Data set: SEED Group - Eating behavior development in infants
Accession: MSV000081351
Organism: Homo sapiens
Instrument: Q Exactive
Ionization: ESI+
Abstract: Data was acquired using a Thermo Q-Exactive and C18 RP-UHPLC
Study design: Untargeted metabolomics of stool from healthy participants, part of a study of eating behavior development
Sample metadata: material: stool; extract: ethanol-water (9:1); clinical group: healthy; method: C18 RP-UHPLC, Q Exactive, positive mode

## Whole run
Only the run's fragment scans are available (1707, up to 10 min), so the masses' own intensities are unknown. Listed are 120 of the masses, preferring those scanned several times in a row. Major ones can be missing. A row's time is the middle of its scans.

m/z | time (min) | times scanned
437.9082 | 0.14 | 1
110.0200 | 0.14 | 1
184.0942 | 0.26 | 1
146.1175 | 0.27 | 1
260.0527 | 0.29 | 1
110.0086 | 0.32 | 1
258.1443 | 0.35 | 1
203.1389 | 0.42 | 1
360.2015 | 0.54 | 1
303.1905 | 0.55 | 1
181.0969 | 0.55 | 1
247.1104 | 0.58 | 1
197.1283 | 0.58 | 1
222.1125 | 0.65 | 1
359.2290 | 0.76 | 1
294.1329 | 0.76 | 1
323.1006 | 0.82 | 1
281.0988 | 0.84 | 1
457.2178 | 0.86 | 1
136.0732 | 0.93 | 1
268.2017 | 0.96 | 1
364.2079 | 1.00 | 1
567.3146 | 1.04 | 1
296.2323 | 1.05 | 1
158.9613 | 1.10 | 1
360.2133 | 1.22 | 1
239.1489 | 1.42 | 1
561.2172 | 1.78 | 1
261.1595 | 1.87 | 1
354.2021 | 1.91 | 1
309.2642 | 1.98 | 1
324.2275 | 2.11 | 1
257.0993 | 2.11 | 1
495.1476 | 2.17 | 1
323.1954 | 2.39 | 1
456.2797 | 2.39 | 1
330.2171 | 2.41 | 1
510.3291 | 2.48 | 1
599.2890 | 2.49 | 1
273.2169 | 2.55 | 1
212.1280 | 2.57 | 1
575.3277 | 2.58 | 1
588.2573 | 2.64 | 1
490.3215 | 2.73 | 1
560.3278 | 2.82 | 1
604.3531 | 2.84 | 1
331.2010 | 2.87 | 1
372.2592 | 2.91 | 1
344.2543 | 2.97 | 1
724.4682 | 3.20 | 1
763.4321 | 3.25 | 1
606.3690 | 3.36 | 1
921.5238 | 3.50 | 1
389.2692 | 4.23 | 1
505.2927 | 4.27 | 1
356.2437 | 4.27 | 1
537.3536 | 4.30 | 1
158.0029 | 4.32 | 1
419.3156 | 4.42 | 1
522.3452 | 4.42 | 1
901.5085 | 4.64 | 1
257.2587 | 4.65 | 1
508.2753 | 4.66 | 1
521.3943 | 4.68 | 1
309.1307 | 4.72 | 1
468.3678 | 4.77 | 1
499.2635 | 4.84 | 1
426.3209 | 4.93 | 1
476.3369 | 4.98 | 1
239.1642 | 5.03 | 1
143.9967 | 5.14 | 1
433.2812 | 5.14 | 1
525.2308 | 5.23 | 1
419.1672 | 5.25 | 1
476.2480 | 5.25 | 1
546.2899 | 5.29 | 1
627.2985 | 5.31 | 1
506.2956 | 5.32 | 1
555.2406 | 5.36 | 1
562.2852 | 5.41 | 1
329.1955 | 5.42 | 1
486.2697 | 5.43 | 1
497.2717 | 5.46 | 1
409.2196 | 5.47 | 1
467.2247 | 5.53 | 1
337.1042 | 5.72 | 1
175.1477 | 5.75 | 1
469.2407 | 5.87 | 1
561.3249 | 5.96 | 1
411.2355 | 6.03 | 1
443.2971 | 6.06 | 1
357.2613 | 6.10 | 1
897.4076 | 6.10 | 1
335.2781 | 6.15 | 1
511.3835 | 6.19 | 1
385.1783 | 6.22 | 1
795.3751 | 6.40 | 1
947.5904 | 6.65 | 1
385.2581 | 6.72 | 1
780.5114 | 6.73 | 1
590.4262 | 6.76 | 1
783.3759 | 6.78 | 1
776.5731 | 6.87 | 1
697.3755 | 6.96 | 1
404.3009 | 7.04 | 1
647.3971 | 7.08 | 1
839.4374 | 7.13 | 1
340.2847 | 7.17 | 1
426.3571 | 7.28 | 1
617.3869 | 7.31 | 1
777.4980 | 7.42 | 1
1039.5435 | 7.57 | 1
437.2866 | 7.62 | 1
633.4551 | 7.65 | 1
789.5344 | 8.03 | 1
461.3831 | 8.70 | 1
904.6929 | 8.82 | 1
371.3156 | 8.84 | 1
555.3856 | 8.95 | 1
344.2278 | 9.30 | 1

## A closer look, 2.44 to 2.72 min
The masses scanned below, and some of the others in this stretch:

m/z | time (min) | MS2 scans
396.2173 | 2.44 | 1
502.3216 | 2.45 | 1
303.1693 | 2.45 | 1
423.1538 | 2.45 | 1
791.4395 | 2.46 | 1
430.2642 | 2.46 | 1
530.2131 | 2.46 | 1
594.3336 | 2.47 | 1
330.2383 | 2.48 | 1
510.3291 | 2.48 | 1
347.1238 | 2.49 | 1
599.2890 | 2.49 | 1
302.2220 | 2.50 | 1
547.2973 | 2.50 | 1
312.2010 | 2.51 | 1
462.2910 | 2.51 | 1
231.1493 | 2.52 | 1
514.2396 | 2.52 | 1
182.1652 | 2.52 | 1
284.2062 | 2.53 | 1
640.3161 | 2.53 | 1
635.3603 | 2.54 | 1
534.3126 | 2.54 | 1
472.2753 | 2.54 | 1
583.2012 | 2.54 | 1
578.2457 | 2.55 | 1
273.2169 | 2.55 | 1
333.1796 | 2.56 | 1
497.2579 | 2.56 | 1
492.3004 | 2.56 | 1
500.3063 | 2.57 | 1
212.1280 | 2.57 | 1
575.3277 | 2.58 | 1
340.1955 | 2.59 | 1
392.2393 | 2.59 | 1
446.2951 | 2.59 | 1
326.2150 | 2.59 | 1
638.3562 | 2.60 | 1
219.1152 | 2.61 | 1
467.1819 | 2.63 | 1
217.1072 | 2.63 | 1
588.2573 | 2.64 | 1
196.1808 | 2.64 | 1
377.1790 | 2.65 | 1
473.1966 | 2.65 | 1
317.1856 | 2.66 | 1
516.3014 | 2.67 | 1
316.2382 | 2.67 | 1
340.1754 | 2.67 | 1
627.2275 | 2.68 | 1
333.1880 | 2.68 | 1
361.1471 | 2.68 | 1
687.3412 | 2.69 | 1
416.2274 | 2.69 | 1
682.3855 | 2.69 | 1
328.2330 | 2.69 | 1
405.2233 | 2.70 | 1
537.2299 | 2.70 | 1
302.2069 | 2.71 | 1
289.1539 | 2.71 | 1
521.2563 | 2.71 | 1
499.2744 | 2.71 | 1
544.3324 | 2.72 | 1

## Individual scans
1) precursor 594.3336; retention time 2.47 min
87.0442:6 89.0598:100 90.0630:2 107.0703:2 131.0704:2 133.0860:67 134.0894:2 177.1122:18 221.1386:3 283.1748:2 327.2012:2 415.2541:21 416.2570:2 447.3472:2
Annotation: Assigned product ions: 415.2541 C18H39O10+, 89.0598 C4H9O2+. Likely formula C24H48O15 ([M+NH4]+, ion C24H52NO15+).
Ranked candidates for C24H48O15 [M+NH4]+: 0.21 OCCOCCOCCOCCOCCOCCOCCOCCOCCOC1OC(CO)C(O)C(O)C1O (in silico); 0.79 not listed

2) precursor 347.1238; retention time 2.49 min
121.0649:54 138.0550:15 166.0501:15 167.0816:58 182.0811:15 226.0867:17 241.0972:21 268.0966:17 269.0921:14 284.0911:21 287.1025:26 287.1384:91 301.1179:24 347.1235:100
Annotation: Likely formula C17H18N2O6 ([M+H]+, ion C17H19N2O6+).
Ranked candidates for C17H18N2O6 [M+H]+: 0.21 Miraxanthin V, O=C(O)C1=CC(=CC=NCCc2ccc(O)c(O)c2)CC(C(=O)O)N1; 0.05 O=Cc1cc(CCC(=O)O)c(Cc2[nH]c(C=O)cc2CCC(=O)O)[nH]1; 0.74 not listed

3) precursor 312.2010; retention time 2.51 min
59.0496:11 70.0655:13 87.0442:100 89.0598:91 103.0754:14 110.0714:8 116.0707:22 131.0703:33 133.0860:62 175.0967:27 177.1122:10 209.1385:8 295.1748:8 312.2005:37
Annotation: The ion is C13H30NO7+.

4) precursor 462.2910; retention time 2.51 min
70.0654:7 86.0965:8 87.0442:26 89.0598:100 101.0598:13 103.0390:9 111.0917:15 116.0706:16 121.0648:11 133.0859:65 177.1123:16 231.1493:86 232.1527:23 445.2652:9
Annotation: Likely formula C19H40O11 ([M+NH4]+, ion C19H44NO11+).

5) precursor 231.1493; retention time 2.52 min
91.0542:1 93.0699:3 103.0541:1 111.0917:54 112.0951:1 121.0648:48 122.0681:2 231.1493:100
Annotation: The ion is C14H19N2O+.

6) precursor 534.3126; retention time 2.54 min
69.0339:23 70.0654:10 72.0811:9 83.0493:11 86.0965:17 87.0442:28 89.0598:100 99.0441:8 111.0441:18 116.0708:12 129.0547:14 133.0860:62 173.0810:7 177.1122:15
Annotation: Fragment formulas: 177.1122 C8H17O4+, 129.0547 C6H9O3+, 111.0441 C6H7O2+, 89.0598 C4H9O2+, 87.0442 C4H7O2+, 69.0339 C4H5O+. Tentative composition C22H48NO13+.

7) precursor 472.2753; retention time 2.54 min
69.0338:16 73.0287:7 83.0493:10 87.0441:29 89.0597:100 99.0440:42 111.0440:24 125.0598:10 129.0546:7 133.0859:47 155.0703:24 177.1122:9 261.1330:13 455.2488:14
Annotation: Likely formula C20H38O11 ([M+NH4]+, ion C20H42NO11+).
Ranked candidates for C20H38O11 [M+NH4]+: 0.12 OCCOCCOCCOCCOC1COC2C(OCCOCCOCCO)COC12 (in silico); 0.03 OCCOCCOCCOCCOC=COC=COCCOCCOCCOCCO (in silico); 0.85 not listed

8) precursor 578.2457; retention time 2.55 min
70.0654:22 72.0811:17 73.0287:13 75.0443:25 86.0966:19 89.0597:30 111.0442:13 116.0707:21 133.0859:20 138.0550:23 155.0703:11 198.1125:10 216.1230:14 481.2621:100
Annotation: Tentative composition C20H45NNaO14S+. This ion alone may not settle the call.

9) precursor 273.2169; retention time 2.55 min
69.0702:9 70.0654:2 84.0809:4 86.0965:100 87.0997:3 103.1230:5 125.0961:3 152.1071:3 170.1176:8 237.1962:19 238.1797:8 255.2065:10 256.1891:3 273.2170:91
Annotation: Fragments: 255.2065 C14H27N2O2+, 238.1797 C14H24NO2+, 237.1962 C14H25N2O+, 170.1176 C9H16NO2+, 86.0965 C5H12N+, 69.0702 C5H9+. Likely formula C14H28N2O3 ([M+H]+, ion C14H29N2O3+). Class: Fatty Acyls.
Ranked candidates for C14H28N2O3 [M+H]+: 0.20 NCCCCCNC(=O)CCCCCCCC(=O)O (in silico); 0.80 not listed

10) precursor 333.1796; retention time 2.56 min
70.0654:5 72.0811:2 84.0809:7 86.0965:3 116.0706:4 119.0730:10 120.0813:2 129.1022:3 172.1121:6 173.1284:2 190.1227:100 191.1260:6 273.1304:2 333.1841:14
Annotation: Likely formula C18H24N2O4 ([M+H]+, ion C18H25N2O4+).

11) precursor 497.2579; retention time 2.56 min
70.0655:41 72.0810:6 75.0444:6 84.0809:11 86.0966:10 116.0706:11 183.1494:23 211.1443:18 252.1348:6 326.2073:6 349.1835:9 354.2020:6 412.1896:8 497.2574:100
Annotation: Small ions: 116.0706 C5H10NO2+, 86.0966 C5H12N+, 84.0809 C5H10N+, 72.0810 C4H10N+, 70.0655 C4H8N+. Possible markers: 86.0966 (leucine or isoleucine immonium), 84.0809 (lysine or pipecolate immonium), 70.0655 (proline immonium).

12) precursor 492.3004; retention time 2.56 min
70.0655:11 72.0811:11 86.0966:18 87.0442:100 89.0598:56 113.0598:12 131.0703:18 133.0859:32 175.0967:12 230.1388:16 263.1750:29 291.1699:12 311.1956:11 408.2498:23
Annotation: Tentative composition C20H46NO12+.
Ranked candidates for C20H42O12 [M+NH4]+: 0.33 OCCOCCOCCOCCOCCOOCCOCCOCCOCCOCCO; 0.67 not listed

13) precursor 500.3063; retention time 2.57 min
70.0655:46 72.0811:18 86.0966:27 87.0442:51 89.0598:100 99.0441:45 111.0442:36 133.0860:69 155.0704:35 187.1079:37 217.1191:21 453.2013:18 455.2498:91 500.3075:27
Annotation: Tentative composition C23H42N5O7+. A better scan would help confirm this.

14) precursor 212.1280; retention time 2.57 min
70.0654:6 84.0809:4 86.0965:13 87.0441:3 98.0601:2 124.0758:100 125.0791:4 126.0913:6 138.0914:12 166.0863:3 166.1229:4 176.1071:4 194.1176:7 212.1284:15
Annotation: The ion is C11H18NO3+.

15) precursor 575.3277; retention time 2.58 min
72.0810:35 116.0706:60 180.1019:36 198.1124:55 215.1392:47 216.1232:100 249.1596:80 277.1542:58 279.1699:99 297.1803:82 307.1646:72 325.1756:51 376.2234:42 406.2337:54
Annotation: Tentative composition C26H47N4O10+.

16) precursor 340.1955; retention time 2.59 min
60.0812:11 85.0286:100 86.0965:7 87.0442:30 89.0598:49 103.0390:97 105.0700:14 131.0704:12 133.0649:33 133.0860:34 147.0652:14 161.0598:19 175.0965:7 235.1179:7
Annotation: Tentatively 1,4,7,10,13,16,19-heptaoxacyclohenicosan-2-one, O=C1COCCOCCOCCOCCOCCOCCO1 (C14H26O8, [M+NH4]+).
Ranked candidates for C14H26O8 [M+NH4]+: 0.53 1,4,7,10,13,16,19-heptaoxacyclohenicosan-2-one, O=C1COCCOCCOCCOCCOCCOCCO1; 0.47 not listed

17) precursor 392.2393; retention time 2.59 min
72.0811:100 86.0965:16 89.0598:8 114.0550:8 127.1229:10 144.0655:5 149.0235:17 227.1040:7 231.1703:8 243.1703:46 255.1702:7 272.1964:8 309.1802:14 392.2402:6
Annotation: Ranked ion formulas (unconfirmed): C17H34N3O7+, score 0.48. Small ions: 127.1229 C7H15N2+, 114.0550 C5H8NO2+, 89.0598 C4H9O2+, 86.0965 C5H12N+, 72.0811 C4H10N+. Possible markers: 86.0965 (leucine or isoleucine immonium).

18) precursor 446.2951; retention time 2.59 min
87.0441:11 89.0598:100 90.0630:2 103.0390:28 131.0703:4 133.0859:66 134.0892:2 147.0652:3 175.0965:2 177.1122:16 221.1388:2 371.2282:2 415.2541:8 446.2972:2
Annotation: Likely formula C19H40O10 ([M+NH4]+, ion C19H44NO10+). Class: Organooxygen compounds.

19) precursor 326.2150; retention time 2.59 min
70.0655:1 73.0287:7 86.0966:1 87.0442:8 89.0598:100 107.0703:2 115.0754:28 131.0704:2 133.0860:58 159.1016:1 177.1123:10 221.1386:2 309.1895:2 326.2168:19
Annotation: Likely formula C14H28O7 ([M+NH4]+, ion C14H32NO7+).
Ranked candidates: 0.45 21-Crown-7, C1COCCOCCOCCOCCOCCOCCO1 as [M+NH4]+; 0.12 C=COCCOCCOCCOCCOCCOCCO as [M+NH4]+; 0.07 2-methyl-1,3,6,9,12,15,18-heptaoxacycloicosane, CC1OCCOCCOCCOCCOCCOCCO1 as [M+NH4]+; 0.03 NCCOCCOCCOCCOCCOCCOCCO as [M+H]+; 0.33 not listed

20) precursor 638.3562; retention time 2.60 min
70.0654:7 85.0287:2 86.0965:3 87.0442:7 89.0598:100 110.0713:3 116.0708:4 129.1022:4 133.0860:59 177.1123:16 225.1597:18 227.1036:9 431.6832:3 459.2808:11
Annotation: Peaks explained: 459.2808 C20H43O11+, 177.1123 C8H17O4+, 89.0598 C4H9O2+, 87.0442 C4H7O2+. Likely formula C26H52O16 ([M+NH4]+, ion C26H56NO16+).
Ranked candidates for C26H52O16 [M+NH4]+: 0.18 OCCOCCOCCOCCOCCOCCOCCOCCOCCOCCOC1OC(CO)C(O)C(O)C1O (in silico); 0.04 OCCOCCOCCOCCOCCOCCOCCOCCOCCOCCOCC1OC(O)C(O)C(O)C1O; 0.78 not listed

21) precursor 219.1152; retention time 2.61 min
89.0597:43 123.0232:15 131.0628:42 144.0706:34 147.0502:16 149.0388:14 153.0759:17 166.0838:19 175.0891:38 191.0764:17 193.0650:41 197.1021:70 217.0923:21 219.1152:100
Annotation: Small ions: 89.0597 C4H9O2+. Possible markers: 89.0597 (polyethylene glycol unit).

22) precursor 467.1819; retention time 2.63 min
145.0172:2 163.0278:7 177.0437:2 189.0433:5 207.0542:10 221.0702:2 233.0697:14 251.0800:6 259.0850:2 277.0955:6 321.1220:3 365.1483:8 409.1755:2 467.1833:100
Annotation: Ranked ion formulas (unconfirmed): C22H28FN2O8+, score 0.11.

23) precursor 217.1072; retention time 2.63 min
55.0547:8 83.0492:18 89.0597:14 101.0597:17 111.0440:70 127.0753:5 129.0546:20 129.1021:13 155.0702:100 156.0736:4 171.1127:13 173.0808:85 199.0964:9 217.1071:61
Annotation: Assigned ions: 173.0808 C8H13O4+, 155.0702 C8H11O3+, 129.0546 C6H9O3+, 111.0440 C6H7O2+. Formula only (level 4): ion C10H17O5+; adduct uncertain.

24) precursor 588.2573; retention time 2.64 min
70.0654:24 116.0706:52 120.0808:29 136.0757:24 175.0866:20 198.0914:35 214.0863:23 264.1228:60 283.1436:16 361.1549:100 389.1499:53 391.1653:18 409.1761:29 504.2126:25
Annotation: Likely formula C29H37N3O10 ([M+H]+, ion C29H38N3O10+). Class: Carboxylic acids and derivatives.
Ranked candidates for C29H37N3O10 [M+H]+: 0.11 O=C(NC(Cc1ccc(O)cc1)C(=O)N1CCCC1C(=O)O)C(Cc1ccccc1)NCC(=O)C(O)C(O)C(O)CO (in silico); 0.89 not listed

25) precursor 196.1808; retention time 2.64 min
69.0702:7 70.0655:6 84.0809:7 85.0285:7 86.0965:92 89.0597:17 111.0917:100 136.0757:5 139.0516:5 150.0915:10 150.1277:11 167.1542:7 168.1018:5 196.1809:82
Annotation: Tentative composition C11H22N3+.
Ranked candidates for C11H21N3 [M+H]+: 0.23 di(piperidin-1-yl)methanimine, N=C(N1CCCCC1)N1CCCCC1; 0.77 not listed

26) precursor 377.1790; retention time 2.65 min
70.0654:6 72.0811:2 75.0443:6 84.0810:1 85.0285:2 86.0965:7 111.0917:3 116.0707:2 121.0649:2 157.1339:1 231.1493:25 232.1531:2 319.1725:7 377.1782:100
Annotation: Small ions: 111.0917 C6H11N2+, 86.0965 C5H12N+, 75.0443 C3H7O2+, 72.0811 C4H10N+, 70.0654 C4H8N+. Possible markers: 86.0965 (leucine or isoleucine immonium), 70.0654 (proline immonium).

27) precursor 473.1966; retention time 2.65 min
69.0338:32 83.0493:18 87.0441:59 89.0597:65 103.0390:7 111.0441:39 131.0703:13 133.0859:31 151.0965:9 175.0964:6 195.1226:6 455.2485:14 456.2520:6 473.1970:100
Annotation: Ranked ion formulas (unconfirmed): C29H29O6+, score 0.27; C17H33N2O13+, score 0.13. Small ions: 111.0441 C6H7O2+, 89.0597 C4H9O2+, 87.0441 C4H7O2+, 83.0493 C5H7O+, 69.0338 C4H5O+. Possible markers: 89.0597 (polyethylene glycol unit).

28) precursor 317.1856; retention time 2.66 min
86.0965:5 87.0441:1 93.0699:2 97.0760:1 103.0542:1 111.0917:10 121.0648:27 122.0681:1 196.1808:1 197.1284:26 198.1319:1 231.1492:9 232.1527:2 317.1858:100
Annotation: Tentative composition C18H25N2O3+.

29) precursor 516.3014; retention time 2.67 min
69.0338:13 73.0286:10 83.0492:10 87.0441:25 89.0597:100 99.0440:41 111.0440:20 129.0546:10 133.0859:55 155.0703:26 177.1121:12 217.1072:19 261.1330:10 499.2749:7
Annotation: Assigned product ions: 217.1072 C10H17O5+, 155.0703 C8H11O3+, 111.0440 C6H7O2+, 99.0440 C5H7O2+, 89.0597 C4H9O2+, 87.0441 C4H7O2+. Tentative composition C22H46NO12+.
Ranked candidates for C22H42O12 [M+NH4]+: 0.28 OCCOCCOCCOCCOC1COC2C(OCCOCCOCCOCCO)COC12; 0.06 O=C(CCCCC(=O)OCCOCCOCCOCCO)OCCOCCOCCOCCO; 0.03 OCCOCCOCCOCCOCCOC1COC2C(OCCOCCOCCO)COC12 (in silico); 0.63 not listed

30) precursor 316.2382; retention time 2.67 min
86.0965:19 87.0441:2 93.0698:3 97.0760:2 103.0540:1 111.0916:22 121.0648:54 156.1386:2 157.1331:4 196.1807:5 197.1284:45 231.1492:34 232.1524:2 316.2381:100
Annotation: Fragments: 231.1492 C14H19N2O+, 121.0648 C8H9O+, 111.0916 C6H11N2+. Tentative composition C19H30N3O+.

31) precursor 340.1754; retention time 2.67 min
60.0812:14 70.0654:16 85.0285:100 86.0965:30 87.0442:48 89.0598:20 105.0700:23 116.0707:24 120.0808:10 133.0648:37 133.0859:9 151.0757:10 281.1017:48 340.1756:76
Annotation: Assigned ions: 87.0442 C4H7O2+, 85.0285 C4H5O2+. A weak lead: CAR 10:4;O2, C17H25NO6, [M+H]+.

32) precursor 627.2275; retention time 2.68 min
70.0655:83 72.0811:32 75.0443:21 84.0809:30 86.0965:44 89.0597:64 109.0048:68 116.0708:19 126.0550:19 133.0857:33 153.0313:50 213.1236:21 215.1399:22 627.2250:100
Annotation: Small ions: 89.0597 C4H9O2+, 86.0965 C5H12N+, 84.0809 C5H10N+, 72.0811 C4H10N+, 70.0655 C4H8N+. Possible markers: 89.0597 (polyethylene glycol unit), 86.0965 (leucine or isoleucine immonium), 84.0809 (lysine or pipecolate immonium).

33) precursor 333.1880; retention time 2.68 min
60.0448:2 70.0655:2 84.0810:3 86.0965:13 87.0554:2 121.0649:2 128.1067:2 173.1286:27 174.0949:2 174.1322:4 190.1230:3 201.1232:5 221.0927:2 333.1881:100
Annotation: Small ions: 173.1286 C8H17N2O2+, 87.0554 C3H7N2O+, 86.0965 C5H12N+, 84.0810 C5H10N+, 70.0655 C4H8N+. Possible markers: 86.0965 (leucine or isoleucine immonium).

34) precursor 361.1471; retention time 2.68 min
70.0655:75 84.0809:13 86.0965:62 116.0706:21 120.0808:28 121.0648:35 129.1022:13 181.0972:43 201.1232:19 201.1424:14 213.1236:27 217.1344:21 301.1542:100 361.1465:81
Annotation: Small ions: 121.0648 C8H9O+, 120.0808 C8H10N+, 116.0706 C5H10NO2+, 86.0965 C5H12N+, 70.0655 C4H8N+. Possible markers: 120.0808 (phenylalanine immonium), 86.0965 (leucine or isoleucine immonium), 70.0655 (proline immonium).

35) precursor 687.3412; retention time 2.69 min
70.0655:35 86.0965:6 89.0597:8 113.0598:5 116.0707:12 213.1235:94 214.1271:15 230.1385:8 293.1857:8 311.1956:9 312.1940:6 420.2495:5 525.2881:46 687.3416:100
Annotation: Precursor loses C6H10O5 to 525.2881. Small ions: 116.0707 C5H10NO2+, 113.0598 C6H9O2+, 89.0597 C4H9O2+, 86.0965 C5H12N+, 70.0655 C4H8N+. Possible markers: 70.0655 (proline immonium).

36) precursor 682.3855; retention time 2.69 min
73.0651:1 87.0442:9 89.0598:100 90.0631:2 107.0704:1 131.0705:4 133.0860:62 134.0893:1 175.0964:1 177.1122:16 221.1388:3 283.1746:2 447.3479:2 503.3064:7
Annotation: Likely formula C28H56O17 ([M+NH4]+, ion C28H60NO17+). Class: Organooxygen compounds.
Ranked candidates for C28H56O17 [M+NH4]+: 0.16 OCCOCCOCCOCCOCCOCCOCCOCCOCCOCCOCCOC1OC(CO)C(O)C(O)C1O (in silico); 0.84 not listed

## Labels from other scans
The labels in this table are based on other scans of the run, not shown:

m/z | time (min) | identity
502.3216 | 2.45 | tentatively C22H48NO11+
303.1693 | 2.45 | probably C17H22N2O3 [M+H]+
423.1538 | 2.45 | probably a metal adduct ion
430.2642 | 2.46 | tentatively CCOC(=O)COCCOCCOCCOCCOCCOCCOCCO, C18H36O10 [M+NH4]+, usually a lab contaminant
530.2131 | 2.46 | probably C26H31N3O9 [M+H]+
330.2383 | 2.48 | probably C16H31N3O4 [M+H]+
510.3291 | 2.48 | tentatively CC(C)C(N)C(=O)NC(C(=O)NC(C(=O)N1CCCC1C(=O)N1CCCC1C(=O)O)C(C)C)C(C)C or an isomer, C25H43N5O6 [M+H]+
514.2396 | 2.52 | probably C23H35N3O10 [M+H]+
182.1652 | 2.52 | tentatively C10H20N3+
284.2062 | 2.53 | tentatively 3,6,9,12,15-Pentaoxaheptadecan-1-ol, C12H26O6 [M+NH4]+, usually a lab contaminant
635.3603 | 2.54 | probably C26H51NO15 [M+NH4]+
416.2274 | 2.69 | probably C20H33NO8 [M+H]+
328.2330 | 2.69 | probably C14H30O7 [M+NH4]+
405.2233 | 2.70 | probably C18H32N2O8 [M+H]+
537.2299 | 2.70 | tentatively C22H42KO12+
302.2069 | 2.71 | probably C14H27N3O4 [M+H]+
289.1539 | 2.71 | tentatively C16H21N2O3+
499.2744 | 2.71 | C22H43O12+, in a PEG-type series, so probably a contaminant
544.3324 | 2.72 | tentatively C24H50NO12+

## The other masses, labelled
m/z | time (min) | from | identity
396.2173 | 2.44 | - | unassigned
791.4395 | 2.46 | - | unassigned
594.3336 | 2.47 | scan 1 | probably C24H48O15 [M+NH4]+
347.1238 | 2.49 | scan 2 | probably C17H18N2O6 [M+H]+
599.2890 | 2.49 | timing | probably [M+Na]+ of the molecule that gives 594.3336 (C24H48O15)
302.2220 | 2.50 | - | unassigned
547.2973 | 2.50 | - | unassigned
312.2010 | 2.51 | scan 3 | C13H30NO7+
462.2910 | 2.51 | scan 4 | probably C19H40O11 [M+NH4]+
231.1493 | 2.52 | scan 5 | C14H19N2O+
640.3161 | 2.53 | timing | probably [M+Na]+ of the molecule that gives 635.3603 (C26H51NO15)
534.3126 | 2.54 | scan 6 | tentatively C22H48NO13+
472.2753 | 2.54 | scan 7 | probably C20H38O11 [M+NH4]+, in a PEG-type series, so probably a contaminant
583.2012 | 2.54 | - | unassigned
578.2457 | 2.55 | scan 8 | tentatively C20H45NNaO14S+
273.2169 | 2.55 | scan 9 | probably C14H28N2O3 [M+H]+
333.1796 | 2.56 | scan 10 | probably C18H24N2O4 [M+H]+
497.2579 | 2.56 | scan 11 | unassigned
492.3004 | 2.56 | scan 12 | tentatively C20H46NO12+
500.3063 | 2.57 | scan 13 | tentatively C23H42N5O7+
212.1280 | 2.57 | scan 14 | C11H18NO3+
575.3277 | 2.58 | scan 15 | tentatively C26H47N4O10+
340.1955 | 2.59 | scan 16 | tentatively 1,4,7,10,13,16,19-heptaoxacyclohenicosan-2-one, C14H26O8 [M+NH4]+, usually a lab contaminant
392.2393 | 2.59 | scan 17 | unassigned
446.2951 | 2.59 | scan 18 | probably C19H40O10 [M+NH4]+
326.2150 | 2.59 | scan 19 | probably C14H28O7 [M+NH4]+
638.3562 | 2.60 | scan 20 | probably C26H52O16 [M+NH4]+
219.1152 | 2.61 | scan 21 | unassigned
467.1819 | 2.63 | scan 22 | unassigned
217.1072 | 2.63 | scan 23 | C10H17O5+
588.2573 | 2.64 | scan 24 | probably C29H37N3O10 [M+H]+
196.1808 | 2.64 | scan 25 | tentatively C11H22N3+
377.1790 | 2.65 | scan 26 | unassigned
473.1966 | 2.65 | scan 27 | unassigned
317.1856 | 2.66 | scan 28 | tentatively C18H25N2O3+
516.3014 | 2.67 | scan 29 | tentatively C22H46NO12+, in a PEG-type series, so probably a contaminant
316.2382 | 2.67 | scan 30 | tentatively C19H30N3O+
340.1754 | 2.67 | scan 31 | tentatively CAR 10:4;O2, C17H25NO6 [M+H]+
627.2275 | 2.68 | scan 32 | unassigned
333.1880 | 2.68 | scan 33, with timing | probably [M+Na]+ of the molecule that gives 328.2330 (C14H30O7)
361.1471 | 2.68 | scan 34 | unassigned
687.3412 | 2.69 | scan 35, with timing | probably [M+Na]+ of the molecule that gives 682.3855 (C28H56O17)
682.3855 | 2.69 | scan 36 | probably C28H56O17 [M+NH4]+
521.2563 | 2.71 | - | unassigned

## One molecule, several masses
- At 2.47 min, 2 masses probably come from one molecule, C24H48O15: 594.3336 [M+NH4]+ and 599.2890 [M+Na]+.
- At 2.54 min, 2 masses probably come from one molecule, C26H51NO15: 635.3603 [M+NH4]+ and 640.3161 [M+Na]+.
- At 2.69 min, 2 masses probably come from one molecule, C28H56O17: 682.3855 [M+NH4]+ and 687.3412 [M+Na]+.
- At 2.69 min, 2 masses probably come from one molecule, C14H30O7: 328.2330 [M+NH4]+ and 333.1880 [M+Na]+.